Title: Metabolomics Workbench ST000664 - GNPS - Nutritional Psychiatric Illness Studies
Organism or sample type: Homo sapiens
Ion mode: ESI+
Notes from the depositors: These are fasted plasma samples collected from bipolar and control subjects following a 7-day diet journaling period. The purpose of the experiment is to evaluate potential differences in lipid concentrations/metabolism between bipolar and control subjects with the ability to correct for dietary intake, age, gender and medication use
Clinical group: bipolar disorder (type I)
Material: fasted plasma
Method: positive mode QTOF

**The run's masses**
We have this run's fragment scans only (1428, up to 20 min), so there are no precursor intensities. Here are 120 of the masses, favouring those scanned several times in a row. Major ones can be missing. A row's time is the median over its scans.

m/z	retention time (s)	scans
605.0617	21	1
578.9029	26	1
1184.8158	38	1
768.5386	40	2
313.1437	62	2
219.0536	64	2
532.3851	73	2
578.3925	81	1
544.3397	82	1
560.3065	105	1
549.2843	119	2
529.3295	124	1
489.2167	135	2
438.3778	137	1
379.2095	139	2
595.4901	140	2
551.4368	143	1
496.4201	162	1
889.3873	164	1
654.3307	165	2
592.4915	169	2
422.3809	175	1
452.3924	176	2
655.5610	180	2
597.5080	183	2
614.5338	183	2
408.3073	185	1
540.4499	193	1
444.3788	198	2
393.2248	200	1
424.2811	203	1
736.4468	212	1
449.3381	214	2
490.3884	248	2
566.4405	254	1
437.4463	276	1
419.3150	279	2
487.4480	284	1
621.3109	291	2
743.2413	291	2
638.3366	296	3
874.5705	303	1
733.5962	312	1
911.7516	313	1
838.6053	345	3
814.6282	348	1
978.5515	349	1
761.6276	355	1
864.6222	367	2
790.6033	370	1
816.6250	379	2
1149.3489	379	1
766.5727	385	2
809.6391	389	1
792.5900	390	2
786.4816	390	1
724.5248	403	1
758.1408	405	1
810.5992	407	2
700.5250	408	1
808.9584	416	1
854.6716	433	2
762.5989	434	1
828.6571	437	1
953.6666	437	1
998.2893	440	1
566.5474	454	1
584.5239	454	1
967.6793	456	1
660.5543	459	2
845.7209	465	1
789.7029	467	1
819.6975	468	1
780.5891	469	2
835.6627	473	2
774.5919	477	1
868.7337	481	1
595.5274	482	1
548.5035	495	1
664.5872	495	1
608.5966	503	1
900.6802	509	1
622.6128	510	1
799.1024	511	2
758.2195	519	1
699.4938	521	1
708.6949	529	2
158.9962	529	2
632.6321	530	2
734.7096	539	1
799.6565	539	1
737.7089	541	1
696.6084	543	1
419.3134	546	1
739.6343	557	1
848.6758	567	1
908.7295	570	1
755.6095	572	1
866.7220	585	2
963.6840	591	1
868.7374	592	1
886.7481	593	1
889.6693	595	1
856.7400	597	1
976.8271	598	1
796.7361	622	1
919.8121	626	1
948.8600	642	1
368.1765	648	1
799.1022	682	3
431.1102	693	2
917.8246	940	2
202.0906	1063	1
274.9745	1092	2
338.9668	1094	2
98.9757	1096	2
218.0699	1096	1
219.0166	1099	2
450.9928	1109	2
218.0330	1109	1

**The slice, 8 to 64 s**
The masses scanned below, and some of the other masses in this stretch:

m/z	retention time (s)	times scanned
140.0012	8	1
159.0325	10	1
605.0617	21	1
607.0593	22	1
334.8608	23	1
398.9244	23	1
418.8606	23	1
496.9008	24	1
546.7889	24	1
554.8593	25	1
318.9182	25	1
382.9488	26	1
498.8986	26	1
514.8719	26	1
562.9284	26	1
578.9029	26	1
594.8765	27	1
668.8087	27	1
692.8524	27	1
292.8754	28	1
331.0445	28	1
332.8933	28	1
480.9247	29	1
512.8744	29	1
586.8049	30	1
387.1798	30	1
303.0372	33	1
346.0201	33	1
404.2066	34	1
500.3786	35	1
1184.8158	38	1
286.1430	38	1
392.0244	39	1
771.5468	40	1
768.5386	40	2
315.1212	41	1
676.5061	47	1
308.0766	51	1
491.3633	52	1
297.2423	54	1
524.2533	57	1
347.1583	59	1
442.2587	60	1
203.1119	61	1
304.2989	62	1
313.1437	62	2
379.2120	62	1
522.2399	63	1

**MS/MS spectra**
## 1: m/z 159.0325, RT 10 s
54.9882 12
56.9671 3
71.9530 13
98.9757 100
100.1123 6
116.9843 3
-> Likely inorganic or metal-containing ion.

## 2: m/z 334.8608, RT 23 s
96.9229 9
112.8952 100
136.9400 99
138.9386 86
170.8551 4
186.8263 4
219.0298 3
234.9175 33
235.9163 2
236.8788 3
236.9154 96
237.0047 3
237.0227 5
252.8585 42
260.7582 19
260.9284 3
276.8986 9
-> Likely inorganic or metal-containing ion.

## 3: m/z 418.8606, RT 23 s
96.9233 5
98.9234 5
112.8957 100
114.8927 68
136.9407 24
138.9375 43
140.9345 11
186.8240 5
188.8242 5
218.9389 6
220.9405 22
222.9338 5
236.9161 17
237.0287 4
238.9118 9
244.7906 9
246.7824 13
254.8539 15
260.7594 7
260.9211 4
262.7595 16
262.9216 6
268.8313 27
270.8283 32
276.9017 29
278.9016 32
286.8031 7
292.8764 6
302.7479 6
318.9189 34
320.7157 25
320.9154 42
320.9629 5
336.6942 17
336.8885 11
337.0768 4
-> Likely inorganic or metal-containing ion.

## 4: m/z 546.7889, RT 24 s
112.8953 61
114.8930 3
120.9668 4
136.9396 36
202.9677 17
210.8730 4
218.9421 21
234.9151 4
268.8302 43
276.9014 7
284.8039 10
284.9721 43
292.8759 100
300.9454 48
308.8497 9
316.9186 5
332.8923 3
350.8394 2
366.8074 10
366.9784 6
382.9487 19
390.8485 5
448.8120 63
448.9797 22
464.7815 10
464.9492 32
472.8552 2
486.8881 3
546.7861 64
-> Likely inorganic or metal-containing ion.

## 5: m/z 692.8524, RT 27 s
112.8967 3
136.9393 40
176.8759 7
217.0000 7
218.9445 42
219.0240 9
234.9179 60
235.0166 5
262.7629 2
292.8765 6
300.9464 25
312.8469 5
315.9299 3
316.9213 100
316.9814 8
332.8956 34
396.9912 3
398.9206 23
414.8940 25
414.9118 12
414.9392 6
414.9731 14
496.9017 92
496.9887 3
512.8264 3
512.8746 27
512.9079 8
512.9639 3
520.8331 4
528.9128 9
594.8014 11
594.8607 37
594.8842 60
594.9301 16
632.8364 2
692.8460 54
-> Likely inorganic or metal-containing ion.

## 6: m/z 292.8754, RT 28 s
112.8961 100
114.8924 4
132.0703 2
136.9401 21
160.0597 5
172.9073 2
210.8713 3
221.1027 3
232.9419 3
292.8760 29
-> Likely salt cluster ion: C2H6O6ClPNaK2+.

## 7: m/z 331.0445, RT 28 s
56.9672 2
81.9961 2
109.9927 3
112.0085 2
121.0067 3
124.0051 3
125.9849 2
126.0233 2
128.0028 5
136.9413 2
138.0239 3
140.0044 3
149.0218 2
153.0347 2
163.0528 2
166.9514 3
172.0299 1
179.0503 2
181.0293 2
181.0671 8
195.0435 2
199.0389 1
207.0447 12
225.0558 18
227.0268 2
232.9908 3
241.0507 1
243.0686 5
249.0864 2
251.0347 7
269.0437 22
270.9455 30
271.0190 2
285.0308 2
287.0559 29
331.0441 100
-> Ion formula probably C16H11O8+. This scan alone may not settle the call.
Chance of each structure for C16H10O8 [M+H]+:
- 2-(2,6-dicarboxyphenyl)benzene-1,3-dicarboxylic acid, O=C(O)c1cccc(C(=O)O)c1-c1c(C(=O)O)cccc1C(=O)O: 0.10
- other: 0.90
Assigned peaks:
- 179.0503 C13H7O+ (loss of C3H4O7)
- 195.0435 C13H7O2+ (loss of C3H4O6)
- 199.0389 C12H7O3+ (loss of C4H4O5)
- 225.0558 C14H9O3+ (loss of C2H2O5)
- 241.0507 C14H9O4+ (loss of C2H2O4)
- 269.0437 C15H9O5+ (loss of CH2O3)
- 287.0559 C15H11O6+ (loss of CO2)
- 331.0441 precursor

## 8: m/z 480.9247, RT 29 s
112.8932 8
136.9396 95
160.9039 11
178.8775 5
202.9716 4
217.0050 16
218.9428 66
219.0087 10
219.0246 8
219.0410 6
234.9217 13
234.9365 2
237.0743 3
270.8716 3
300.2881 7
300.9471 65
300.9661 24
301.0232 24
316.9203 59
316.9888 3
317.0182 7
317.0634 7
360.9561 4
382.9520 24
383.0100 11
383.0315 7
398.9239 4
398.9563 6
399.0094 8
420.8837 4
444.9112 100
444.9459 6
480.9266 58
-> Likely inorganic or metal-containing ion.

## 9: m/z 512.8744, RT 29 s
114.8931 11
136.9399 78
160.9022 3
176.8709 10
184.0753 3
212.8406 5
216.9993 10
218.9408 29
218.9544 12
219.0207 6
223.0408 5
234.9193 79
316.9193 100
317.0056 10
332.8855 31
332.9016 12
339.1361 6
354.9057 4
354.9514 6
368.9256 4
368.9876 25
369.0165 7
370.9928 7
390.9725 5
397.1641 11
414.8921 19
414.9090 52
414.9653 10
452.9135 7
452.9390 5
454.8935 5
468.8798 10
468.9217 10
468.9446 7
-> Likely inorganic or metal-containing ion. This scan alone may not settle the call.

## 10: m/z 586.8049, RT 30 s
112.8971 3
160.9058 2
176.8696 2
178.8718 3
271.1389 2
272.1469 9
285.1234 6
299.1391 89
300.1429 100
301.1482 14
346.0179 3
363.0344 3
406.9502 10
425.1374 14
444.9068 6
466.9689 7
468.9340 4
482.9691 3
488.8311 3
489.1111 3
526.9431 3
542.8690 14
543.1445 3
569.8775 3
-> Likely inorganic or metal-containing ion. This scan alone may not settle the call.

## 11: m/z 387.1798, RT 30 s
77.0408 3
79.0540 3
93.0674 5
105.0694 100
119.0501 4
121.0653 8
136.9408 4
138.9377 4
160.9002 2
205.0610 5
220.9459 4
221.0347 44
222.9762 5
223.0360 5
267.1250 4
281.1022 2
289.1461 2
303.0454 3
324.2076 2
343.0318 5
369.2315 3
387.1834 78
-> Ion formula probably C22H27O6+.
Chance of each structure for C22H26O6 [M+H]+:
- Cc1ccc(C2OC3COC(c4ccc(C)cc4)OC3C(C(O)CO)O2)cc1: 0.46
- Cc1cccc(C2OC3COC(c4cccc(C)c4)OC3C(C(O)CO)O2)c1: 0.10
- other: 0.44
Assigned peaks:
- 105.0694 C8H9+
- 119.0501 C8H7O+
- 121.0653 C8H9O+
- 387.1834 precursor

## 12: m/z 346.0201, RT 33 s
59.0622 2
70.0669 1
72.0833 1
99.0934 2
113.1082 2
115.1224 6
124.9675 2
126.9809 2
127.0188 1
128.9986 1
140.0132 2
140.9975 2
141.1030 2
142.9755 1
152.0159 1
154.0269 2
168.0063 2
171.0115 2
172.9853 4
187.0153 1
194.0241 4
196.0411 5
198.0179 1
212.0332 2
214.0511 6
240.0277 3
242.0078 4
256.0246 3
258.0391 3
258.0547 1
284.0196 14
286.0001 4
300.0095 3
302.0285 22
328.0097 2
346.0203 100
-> Likely metal adduct ion.

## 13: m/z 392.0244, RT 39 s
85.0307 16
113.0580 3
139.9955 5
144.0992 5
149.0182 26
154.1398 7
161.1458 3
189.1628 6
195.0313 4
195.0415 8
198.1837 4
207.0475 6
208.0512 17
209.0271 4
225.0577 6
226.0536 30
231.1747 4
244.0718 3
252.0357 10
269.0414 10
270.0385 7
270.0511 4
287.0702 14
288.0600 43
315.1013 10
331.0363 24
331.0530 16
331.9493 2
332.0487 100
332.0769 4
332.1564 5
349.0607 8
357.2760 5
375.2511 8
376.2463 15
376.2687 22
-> Candidate ion formulas, none certain: C20H11ClN3O2S+, score 0.15. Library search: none.

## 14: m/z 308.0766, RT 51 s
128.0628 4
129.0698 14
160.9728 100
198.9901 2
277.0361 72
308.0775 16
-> Mass differences fit CH5N to 277.0361. No formula scored well. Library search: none.

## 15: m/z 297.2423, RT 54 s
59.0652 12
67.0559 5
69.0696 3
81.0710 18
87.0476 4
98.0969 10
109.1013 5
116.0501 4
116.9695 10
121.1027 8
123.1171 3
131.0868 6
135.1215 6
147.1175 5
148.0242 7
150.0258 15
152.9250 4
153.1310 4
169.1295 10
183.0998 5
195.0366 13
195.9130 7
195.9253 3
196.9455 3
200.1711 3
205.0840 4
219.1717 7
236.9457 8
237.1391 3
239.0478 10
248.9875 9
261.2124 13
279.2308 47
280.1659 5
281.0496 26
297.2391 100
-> Fragments with one fitting formula: 123.1171 C9H15+, 109.1013 C8H13+, 81.0710 C6H9+, 69.0696 C5H9+. No formula scored well. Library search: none.

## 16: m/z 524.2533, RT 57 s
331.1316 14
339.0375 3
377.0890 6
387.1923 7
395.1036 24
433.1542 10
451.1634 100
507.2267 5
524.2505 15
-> No formula scored well. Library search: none.

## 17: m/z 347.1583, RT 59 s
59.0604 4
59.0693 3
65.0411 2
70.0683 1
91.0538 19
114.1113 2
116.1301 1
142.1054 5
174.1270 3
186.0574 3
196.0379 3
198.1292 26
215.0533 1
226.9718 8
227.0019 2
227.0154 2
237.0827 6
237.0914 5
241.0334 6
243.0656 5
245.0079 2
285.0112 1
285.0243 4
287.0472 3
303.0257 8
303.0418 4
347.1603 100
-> Ion formula C22H23N2S+; adduct and structure open. This scan alone may not settle the call.

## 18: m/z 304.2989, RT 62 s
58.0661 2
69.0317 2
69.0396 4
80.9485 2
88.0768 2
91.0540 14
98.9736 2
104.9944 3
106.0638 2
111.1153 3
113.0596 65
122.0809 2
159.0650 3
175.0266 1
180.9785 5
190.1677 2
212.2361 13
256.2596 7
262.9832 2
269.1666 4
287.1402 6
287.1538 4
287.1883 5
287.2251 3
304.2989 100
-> Ion formula C21H38N+; adduct and structure open. This scan alone may not settle the call.

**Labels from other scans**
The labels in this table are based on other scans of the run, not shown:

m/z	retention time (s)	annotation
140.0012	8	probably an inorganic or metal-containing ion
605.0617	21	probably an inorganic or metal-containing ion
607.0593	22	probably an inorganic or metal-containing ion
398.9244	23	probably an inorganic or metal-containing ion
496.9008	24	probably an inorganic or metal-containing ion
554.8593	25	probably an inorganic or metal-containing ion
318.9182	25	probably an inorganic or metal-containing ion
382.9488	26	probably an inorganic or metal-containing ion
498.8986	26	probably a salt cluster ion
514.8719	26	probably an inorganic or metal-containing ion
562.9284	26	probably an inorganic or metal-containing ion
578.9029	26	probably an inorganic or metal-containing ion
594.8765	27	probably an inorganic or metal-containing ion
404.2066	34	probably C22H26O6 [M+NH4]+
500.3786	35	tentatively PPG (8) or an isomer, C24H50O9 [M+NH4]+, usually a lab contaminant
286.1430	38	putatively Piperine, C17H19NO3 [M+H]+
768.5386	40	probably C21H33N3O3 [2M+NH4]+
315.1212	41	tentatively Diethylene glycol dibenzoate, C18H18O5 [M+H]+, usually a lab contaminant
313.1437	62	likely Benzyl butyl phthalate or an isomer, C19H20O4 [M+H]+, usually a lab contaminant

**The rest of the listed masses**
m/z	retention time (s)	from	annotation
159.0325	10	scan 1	probably an inorganic or metal-containing ion
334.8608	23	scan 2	probably an inorganic or metal-containing ion
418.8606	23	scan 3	probably an inorganic or metal-containing ion
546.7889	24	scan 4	probably an inorganic or metal-containing ion
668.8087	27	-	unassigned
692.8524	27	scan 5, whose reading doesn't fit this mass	unassigned
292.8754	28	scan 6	probably a salt cluster ion
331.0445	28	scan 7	tentatively C16H11O8+
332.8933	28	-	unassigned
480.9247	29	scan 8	probably an inorganic or metal-containing ion
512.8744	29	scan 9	probably an inorganic or metal-containing ion
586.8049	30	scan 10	probably an inorganic or metal-containing ion
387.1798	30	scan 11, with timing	probably [M+H]+ of the molecule that gives 404.2066 (C22H26O6)
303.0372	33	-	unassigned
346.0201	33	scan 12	probably a metal adduct ion
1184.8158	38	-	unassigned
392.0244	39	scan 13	unassigned
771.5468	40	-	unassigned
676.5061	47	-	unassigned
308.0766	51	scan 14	unassigned
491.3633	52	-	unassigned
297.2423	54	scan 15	unassigned
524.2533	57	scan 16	unassigned
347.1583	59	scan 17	probably C22H23N2S+
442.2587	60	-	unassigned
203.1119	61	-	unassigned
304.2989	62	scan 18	probably C21H38N+
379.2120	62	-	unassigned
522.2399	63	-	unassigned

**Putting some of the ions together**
- At 34 s, 2 masses probably come from one molecule, C22H26O6: 404.2066 [M+NH4]+ and 387.1798 [M+H]+.